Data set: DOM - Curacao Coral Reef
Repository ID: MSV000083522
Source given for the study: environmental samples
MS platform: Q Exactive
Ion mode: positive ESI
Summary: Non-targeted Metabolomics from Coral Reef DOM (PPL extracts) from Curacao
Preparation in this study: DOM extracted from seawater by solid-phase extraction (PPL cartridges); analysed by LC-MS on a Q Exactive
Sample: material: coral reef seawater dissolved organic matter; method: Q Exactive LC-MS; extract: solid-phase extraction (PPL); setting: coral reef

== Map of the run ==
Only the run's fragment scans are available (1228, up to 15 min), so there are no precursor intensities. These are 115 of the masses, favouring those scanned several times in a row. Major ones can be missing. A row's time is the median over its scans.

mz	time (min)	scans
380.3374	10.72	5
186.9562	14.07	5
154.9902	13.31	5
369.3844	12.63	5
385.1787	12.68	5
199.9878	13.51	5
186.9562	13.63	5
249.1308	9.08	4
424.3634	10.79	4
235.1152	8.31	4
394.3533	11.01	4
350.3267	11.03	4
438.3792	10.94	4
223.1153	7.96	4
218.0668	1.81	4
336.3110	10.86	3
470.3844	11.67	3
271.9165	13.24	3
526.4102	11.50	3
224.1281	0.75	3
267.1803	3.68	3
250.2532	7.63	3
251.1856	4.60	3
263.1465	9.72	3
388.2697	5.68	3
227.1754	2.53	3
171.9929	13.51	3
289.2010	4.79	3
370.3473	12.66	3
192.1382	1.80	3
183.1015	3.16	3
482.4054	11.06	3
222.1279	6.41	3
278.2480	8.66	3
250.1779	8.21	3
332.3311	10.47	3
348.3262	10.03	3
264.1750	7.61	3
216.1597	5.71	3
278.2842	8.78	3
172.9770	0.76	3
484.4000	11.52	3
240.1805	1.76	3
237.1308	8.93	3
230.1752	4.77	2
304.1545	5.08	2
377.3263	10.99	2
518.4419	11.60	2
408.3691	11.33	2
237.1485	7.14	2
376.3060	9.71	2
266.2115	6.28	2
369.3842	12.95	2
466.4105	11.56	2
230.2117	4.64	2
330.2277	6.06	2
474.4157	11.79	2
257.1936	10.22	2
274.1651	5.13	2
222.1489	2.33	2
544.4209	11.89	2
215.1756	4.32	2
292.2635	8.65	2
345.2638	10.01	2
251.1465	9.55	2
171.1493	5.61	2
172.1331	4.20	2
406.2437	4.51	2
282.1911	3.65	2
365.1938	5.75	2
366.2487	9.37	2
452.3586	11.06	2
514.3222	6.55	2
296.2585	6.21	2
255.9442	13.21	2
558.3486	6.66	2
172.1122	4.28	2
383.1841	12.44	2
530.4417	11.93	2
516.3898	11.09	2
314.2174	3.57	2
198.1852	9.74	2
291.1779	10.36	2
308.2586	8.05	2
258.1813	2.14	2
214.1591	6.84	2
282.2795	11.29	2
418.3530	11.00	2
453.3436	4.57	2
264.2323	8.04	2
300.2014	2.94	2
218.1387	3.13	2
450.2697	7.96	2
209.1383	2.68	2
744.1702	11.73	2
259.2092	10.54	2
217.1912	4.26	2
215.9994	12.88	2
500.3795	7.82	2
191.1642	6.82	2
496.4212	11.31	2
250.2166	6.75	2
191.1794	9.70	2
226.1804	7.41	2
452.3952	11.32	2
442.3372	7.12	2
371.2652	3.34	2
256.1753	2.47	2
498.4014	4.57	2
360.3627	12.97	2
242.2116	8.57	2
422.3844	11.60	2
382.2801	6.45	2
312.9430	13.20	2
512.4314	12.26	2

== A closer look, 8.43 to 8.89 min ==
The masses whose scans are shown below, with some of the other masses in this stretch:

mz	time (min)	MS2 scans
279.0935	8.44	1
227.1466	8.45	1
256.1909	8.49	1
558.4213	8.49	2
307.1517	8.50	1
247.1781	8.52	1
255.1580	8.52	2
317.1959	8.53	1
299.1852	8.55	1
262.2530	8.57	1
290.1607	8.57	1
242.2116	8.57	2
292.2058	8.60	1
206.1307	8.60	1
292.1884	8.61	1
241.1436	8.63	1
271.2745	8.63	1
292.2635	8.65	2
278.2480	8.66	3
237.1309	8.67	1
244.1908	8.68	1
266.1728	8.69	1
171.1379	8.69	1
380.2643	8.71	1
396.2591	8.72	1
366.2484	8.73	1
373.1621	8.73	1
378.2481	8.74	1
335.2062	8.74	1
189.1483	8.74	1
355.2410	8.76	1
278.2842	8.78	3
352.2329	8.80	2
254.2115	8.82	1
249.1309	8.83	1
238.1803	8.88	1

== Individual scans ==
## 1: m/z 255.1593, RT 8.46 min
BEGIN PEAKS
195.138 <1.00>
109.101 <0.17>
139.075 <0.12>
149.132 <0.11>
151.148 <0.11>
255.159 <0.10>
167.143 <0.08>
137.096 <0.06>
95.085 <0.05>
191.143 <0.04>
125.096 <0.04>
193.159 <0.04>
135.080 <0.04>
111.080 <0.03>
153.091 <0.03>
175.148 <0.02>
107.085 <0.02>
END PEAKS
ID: Composition C14H23O4+; not identified further. Estimated probability 0.99.
Assigned peaks:
- 95.085 C7H11+
- 109.101 C8H13+
- 125.096 C8H13O+
- 137.096 C9H13O+
- 139.075 C8H11O2+
- 149.132 C11H17+
- 151.148 C11H19+
- 167.143 C11H19O+ (loss of C3H4O3)
- 191.143 C13H19O+ (loss of CH2O2 + H2O)
- 195.138 C12H19O2+ (loss of C2H4O2)
- 255.159 C14H23O4+ precursor

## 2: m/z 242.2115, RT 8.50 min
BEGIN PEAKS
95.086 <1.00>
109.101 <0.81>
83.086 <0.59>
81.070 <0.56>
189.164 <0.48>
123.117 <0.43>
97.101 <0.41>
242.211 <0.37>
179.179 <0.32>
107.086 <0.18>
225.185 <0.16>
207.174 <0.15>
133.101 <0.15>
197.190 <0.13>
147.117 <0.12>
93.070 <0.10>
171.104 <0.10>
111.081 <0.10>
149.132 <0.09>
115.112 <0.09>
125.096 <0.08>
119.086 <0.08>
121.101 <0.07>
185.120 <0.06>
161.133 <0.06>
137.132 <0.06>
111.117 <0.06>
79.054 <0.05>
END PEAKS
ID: Composition C14H28NO2+; not identified further. Estimated probability 1.00.
Assigned peaks:
- 79.054 C6H7+
- 81.070 C6H9+
- 83.086 C6H11+
- 93.070 C7H9+
- 95.086 C7H11+
- 97.101 C7H13+
- 107.086 C8H11+
- 109.101 C8H13+
- 111.081 C7H11O+
- 111.117 C8H15+
- 115.112 C7H15O+
- 119.086 C9H11+
- 121.101 C9H13+
- 123.117 C9H15+
- 125.096 C8H13O+
- 133.101 C10H13+
- 137.132 C10H17+
- 147.117 C11H15+
- 149.132 C11H17+
- 161.133 C12H17+
- 179.179 C13H23+ (loss of CH5NO2)
- 189.164 C14H21+ (loss of 2 H2O + NH3)
- 197.190 C13H25O+ (loss of CH3NO)
- 207.174 C14H23O+ (loss of H2O + NH3)
- 225.185 C14H25O2+ (loss of NH3)
- 242.211 C14H28NO2+ precursor

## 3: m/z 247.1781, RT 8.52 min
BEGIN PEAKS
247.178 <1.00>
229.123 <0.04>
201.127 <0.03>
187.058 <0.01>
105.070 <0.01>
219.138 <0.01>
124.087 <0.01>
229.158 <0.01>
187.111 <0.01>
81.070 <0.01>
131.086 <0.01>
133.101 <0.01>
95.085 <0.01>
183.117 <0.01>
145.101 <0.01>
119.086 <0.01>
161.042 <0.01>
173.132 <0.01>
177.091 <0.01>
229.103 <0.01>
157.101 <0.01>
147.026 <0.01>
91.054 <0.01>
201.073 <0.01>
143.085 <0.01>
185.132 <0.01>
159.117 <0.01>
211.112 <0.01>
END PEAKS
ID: Fragments with one fitting formula: 95.085 C7H11+, 81.070 C6H9+. No formula scored well. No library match.

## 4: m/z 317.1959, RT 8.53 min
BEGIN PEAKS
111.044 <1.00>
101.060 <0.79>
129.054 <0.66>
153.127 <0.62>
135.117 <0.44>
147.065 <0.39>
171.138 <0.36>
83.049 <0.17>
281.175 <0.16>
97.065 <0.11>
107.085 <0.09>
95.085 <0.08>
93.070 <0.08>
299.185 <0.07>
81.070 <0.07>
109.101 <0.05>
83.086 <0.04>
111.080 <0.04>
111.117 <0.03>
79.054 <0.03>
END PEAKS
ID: C16H29O6+; most likely C16H28O6 as [M+H]+. No structure assigned. Estimated probability 0.97.
Assigned peaks:
- 81.070 C6H9+
- 83.049 C5H7O+
- 93.070 C7H9+
- 95.085 C7H11+
- 97.065 C6H9O+
- 101.060 C5H9O2+
- 107.085 C8H11+
- 109.101 C8H13+
- 111.044 C6H7O2+
- 129.054 C6H9O3+
- 135.117 C10H15+
- 147.065 C6H11O4+
- 153.127 C10H17O+
- 171.138 C10H19O2+
- 281.175 C16H25O4+ (loss of 2 H2O)
- 299.185 C16H27O5+ (loss of H2O)

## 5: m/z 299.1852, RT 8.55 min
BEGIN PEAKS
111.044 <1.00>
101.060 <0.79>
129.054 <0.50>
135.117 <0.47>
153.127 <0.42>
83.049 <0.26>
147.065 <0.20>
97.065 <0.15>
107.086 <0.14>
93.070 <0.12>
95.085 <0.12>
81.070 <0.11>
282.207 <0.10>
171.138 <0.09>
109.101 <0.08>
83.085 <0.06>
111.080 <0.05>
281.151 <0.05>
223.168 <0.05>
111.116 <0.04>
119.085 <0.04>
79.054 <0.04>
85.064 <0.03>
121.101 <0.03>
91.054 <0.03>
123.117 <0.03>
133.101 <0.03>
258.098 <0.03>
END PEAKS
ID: Comes out with scan 4, and together they fit one molecule, C16H28O6, as [M+H]+ there and [M+H-H2O]+ here. So this ion is probably C16H27O5+.
Assigned peaks:
- 81.070 C6H9+
- 83.049 C5H7O+
- 83.085 C6H11+
- 93.070 C7H9+
- 95.085 C7H11+
- 97.065 C6H9O+
- 101.060 C5H9O2+
- 107.086 C8H11+
- 109.101 C8H13+
- 111.044 C6H7O2+
- 111.080 C7H11O+
- 111.116 C8H15+
- 119.085 C9H11+
- 129.054 C6H9O3+
- 135.117 C10H15+
- 147.065 C6H11O4+
- 153.127 C10H17O+
- 171.138 C10H19O2+
- 223.168 C14H23O2+ (loss of C2H4O3)

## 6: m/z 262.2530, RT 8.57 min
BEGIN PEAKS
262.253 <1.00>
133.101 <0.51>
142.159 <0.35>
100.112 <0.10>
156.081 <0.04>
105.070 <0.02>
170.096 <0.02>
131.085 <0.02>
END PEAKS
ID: Composition C18H32N+; not identified further. Estimated probability 0.99. Likely class: Benzene and substituted derivatives.
Assigned peaks:
- 100.112 C6H14N+
- 105.070 C8H9+
- 133.101 C10H13+
- 142.159 C9H20N+
- 262.253 C18H32N+ precursor

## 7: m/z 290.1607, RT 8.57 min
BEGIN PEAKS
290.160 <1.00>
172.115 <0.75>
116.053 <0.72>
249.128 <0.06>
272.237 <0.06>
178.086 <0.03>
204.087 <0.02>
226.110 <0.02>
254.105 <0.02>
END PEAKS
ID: C14H28NOS2+; most likely C14H27NOS2 as [M+H]+. No structure assigned. Estimated probability 0.71.
Assigned peaks:
- 116.053 C5H10NS+
- 172.115 C9H18NS+
- 290.160 C14H28NOS2+ precursor

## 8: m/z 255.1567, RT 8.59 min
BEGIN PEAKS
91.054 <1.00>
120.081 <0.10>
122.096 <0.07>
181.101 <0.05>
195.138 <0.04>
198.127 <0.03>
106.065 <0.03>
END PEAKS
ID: Fragments with one fitting formula: 122.096 C8H12N+, 120.081 C8H10N+. No formula scored well. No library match.

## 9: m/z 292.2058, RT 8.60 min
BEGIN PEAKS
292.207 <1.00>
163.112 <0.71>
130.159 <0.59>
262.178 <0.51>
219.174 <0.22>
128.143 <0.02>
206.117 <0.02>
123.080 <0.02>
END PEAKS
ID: Fragments with one fitting formula: 130.159 C8H20N+. No formula scored well. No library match.

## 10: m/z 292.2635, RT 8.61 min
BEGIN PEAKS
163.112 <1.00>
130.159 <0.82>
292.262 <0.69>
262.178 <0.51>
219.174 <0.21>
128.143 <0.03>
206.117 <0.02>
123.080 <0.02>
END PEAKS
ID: C19H34NO+; most likely C19H33NO as [M+H]+. No structure assigned. Estimated probability 0.92. Likely class: Benzene and substituted derivatives.
Structure candidates for C19H33NO [M+H]+, most likely first:
- 4-tert-butyl-2-[(dibutylamino)methyl]phenol, CCCCN(CCCC)Cc1cc(C(C)(C)C)ccc1O (0.49)
- not listed (0.51)
Assigned peaks:
- 130.159 C8H20N+
- 163.112 C11H15O+
- 219.174 C15H23O+ (loss of C4H11N)
- 292.262 C19H34NO+ precursor

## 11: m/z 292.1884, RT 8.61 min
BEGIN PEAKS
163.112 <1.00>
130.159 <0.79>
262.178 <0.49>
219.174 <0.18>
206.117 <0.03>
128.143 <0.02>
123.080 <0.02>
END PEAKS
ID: Tentative composition C15H27NNaO3+. This ion alone may not settle the call. Estimated probability 0.89.
Assigned peaks:
- 130.159 C8H20N+
- 163.112 C11H15O+
- 219.174 C15H23O+
- 262.178 C14H25NNaO2+ (loss of CH2O)

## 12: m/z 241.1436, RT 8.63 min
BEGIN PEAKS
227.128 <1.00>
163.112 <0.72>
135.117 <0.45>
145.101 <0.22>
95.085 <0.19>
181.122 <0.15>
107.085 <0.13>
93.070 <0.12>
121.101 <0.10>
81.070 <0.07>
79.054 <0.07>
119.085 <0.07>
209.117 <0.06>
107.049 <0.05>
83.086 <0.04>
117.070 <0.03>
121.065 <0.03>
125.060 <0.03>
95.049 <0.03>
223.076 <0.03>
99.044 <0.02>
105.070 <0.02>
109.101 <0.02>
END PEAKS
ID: C13H21O4+; most likely C13H20O4 as [M+H]+. No structure assigned. Estimated probability 0.99.
Assigned peaks:
- 79.054 C6H7+
- 81.070 C6H9+
- 83.086 C6H11+
- 93.070 C7H9+
- 95.085 C7H11+
- 107.049 C7H7O+
- 107.085 C8H11+
- 119.085 C9H11+
- 121.101 C9H13+
- 135.117 C10H15+
- 145.101 C11H13+
- 163.112 C11H15O+ (loss of C2H6O3)
- 181.122 C11H17O2+ (loss of C2H4O2)
- 209.117 C12H17O3+ (loss of CH4O)
- 227.128 C12H19O4+ (loss of CH2)

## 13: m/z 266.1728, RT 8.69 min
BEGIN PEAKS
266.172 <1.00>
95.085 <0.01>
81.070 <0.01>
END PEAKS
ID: Composition C13H25NNaO3+; not identified further. This ion alone may not settle the call. Estimated probability 0.98.
Assigned peaks:
- 81.070 C6H9+
- 95.085 C7H11+
- 266.172 C13H25NNaO3+ precursor

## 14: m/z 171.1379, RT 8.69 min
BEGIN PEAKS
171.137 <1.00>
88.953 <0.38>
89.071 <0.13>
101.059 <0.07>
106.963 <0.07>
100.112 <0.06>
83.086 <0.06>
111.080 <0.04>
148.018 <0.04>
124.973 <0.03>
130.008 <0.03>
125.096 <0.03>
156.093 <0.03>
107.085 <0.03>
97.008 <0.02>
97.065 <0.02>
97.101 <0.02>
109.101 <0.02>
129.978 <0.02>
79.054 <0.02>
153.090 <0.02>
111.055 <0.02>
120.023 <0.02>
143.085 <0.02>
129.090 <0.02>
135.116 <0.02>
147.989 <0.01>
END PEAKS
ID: C10H19O2+; most likely C10H18O2 as [M+H]+. No structure assigned.

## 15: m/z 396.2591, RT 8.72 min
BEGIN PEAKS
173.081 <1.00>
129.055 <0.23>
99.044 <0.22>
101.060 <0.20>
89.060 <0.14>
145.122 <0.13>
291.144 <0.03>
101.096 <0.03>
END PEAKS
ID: C18H38NO8+; most likely C18H34O8 as [M+NH4]+. No structure assigned. Estimated probability 1.00.
Structure candidates for C18H34O8 [M+NH4]+, most likely first:
- CCCCOCCOCCOCCOCCOC(=O)CCCC(=O)OC (in silico) (0.19)
- not listed (0.81)
Assigned peaks:
- 89.060 C4H9O2+
- 99.044 C5H7O2+
- 101.060 C5H9O2+
- 129.055 C6H9O3+
- 145.122 C8H17O2+
- 173.081 C8H13O4+

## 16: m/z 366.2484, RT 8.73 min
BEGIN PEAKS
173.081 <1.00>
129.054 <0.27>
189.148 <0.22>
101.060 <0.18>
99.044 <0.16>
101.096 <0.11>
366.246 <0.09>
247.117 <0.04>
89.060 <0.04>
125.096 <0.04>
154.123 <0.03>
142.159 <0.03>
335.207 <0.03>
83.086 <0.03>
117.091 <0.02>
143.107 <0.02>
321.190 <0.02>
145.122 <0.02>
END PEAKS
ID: Tentative composition C17H36NO7+. This ion alone may not settle the call. Estimated probability 0.51.
Assigned peaks:
- 89.060 C4H9O2+
- 99.044 C5H7O2+
- 101.060 C5H9O2+
- 101.096 C6H13O+
- 129.054 C6H9O3+
- 173.081 C8H13O4+
- 189.148 C10H21O3+
- 366.246 C17H36NO7+ precursor

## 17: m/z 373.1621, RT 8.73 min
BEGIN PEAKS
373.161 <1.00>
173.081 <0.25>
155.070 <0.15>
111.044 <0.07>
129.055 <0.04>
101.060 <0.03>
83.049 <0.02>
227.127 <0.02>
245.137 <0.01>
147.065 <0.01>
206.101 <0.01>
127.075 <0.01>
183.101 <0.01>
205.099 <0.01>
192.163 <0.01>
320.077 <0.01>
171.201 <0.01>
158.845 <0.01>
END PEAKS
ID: C19H26NaO6+; most likely C19H26O6 as [M+Na]+. No structure assigned. This ion alone may not settle the call. Estimated probability 0.82.
Assigned peaks:
- 83.049 C5H7O+
- 101.060 C5H9O2+
- 111.044 C6H7O2+
- 127.075 C7H11O2+
- 129.055 C6H9O3+
- 147.065 C6H11O4+
- 155.070 C8H11O3+
- 173.081 C8H13O4+
- 373.161 C19H26NaO6+ precursor

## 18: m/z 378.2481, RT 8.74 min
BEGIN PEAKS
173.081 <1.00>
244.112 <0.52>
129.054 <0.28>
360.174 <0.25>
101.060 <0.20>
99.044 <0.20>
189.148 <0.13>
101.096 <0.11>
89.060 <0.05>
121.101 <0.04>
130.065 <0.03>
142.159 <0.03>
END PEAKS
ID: Tentative composition C18H36NO7+. This ion alone may not settle the call. Estimated probability 0.74.
Assigned peaks:
- 89.060 C4H9O2+
- 99.044 C5H7O2+
- 101.060 C5H9O2+
- 101.096 C6H13O+
- 129.054 C6H9O3+
- 173.081 C8H13O4+
- 189.148 C10H21O3+

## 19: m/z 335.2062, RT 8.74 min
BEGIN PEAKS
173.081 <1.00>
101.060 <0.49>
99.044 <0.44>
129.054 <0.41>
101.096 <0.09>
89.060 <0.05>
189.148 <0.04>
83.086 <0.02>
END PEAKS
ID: C16H31O7+; most likely C16H30O7 as [M+H]+. No structure assigned. Estimated probability 0.99.
Structure candidates for C16H30O7 [M+H]+, most likely first:
- CCCCOCCOCCOCCOC(=O)CCCC(=O)OC (in silico) (0.15)
- not listed (0.85)
Assigned peaks:
- 89.060 C4H9O2+
- 99.044 C5H7O2+
- 101.060 C5H9O2+
- 101.096 C6H13O+
- 129.054 C6H9O3+
- 173.081 C8H13O4+

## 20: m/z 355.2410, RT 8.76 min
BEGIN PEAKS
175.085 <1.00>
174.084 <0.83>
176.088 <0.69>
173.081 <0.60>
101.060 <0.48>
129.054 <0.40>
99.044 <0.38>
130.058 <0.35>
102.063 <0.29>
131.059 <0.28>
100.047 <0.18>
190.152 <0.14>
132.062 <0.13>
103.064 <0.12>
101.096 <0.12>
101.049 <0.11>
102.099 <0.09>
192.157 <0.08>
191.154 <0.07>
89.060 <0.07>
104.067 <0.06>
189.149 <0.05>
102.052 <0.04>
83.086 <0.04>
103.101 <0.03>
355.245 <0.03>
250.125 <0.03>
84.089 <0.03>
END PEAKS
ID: Fragments with one fitting formula: 129.054 C6H9O3+, 101.096 C6H13O+, 101.060 C5H9O2+, 99.044 C5H7O2+, 89.060 C4H9O2+. No formula scored well. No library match.

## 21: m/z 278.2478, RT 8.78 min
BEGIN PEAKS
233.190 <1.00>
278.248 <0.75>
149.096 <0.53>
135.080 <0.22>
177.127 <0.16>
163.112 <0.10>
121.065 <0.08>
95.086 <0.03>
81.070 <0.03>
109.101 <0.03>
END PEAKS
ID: Composition C18H32NO+; not identified further. Estimated probability 0.99.
Assigned peaks:
- 121.065 C8H9O+
- 135.080 C9H11O+
- 149.096 C10H13O+
- 163.112 C11H15O+
- 177.127 C12H17O+
- 233.190 C16H25O+ (loss of C2H7N)
- 278.248 C18H32NO+ precursor

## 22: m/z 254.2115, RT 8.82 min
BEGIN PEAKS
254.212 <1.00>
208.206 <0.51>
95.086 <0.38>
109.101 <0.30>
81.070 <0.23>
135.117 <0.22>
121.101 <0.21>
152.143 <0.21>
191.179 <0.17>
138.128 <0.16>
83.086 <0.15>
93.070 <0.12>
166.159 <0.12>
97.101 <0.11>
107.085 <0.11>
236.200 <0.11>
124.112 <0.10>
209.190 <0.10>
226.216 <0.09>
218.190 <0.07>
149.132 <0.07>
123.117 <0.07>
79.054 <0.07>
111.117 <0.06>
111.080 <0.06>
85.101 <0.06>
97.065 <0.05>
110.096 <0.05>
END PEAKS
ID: Composition C15H28NO2+; not identified further. Estimated probability 0.99.
Assigned peaks:
- 79.054 C6H7+
- 81.070 C6H9+
- 83.086 C6H11+
- 85.101 C6H13+
- 93.070 C7H9+
- 95.086 C7H11+
- 97.065 C6H9O+
- 97.101 C7H13+
- 107.085 C8H11+
- 109.101 C8H13+
- 110.096 C7H12N+
- 111.080 C7H11O+
- 111.117 C8H15+
- 121.101 C9H13+
- 123.117 C9H15+
- 124.112 C8H14N+
- 135.117 C10H15+
- 138.128 C9H16N+
- 149.132 C11H17+
- 152.143 C10H18N+
- 166.159 C11H20N+ (loss of C4H8O2)
- 191.179 C14H23+ (loss of CH5NO2)
- 208.206 C14H26N+ (loss of CH2O2)
- 209.190 C14H25O+ (loss of CH3NO)
- 218.190 C15H24N+ (loss of 2 H2O)
- 226.216 C14H28NO+ (loss of CO)
- 236.200 C15H26NO+ (loss of H2O)
- 254.212 C15H28NO2+ precursor

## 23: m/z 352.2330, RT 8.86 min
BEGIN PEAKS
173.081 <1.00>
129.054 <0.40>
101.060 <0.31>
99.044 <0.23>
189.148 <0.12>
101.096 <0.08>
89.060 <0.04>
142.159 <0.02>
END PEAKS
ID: Appears at about the same time as scan 19, and the two masses fit one molecule, C16H30O7, as [M+H]+ there and [M+NH4]+ here. So this ion is probably C16H34NO7+.
Structure candidates for C16H30O7 [M+NH4]+, most likely first:
- CCCCOCCOCCOCCOC(=O)CCCC(=O)OC (in silico) (0.18)
- not listed (0.82)
Assigned peaks:
- 99.044 C5H7O2+
- 101.060 C5H9O2+
- 101.096 C6H13O+
- 129.054 C6H9O3+
- 173.081 C8H13O4+
- 189.148 C10H21O3+

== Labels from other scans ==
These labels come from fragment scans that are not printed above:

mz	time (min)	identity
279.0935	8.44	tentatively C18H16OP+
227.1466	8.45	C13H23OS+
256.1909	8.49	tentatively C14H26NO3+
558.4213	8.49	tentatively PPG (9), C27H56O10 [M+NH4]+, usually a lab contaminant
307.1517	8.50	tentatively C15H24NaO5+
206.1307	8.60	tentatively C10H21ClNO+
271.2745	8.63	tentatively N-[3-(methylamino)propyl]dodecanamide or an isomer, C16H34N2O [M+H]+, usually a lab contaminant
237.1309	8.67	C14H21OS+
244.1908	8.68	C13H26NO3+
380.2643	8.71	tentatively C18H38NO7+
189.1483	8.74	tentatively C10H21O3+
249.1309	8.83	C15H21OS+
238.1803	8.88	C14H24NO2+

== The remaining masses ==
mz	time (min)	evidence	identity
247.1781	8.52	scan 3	no label
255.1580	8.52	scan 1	C14H23O4+
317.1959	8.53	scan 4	probably C16H28O6 [M+H]+
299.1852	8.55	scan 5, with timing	probably [M+H-H2O]+ of the molecule that gives 317.1959 (C16H28O6)
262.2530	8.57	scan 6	C18H32N+
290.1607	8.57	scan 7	probably C14H27NOS2 [M+H]+
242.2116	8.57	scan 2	C14H28NO2+
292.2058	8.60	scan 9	no label
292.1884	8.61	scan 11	tentatively C15H27NNaO3+
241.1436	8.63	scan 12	probably C13H20O4 [M+H]+
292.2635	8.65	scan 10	probably C19H33NO [M+H]+
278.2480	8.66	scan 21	C18H32NO+
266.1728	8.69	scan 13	probably C13H25NNaO3+
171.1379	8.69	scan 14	probably C10H18O2 [M+H]+
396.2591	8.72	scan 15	probably C18H34O8 [M+NH4]+
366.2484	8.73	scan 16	tentatively C17H36NO7+
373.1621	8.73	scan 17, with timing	probably C19H26O6 [M+Na]+, though it may just be [M+K]+ of the molecule that gives 335.2062 (C16H30O7)
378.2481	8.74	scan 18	tentatively C18H36NO7+
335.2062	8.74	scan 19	probably C16H30O7 [M+H]+
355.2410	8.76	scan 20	no label
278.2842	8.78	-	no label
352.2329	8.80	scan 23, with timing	probably [M+NH4]+ of the molecule that gives 335.2062 (C16H30O7)
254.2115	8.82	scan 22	C15H28NO2+

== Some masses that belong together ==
- At 8.53 min, 2 masses probably come from one molecule, C16H28O6: 317.1959 [M+H]+ and 299.1852 [M+H-H2O]+.
- At 8.74 min, 2 masses probably come from one molecule, C16H30O7: 335.2062 [M+H]+ and 352.2329 [M+NH4]+.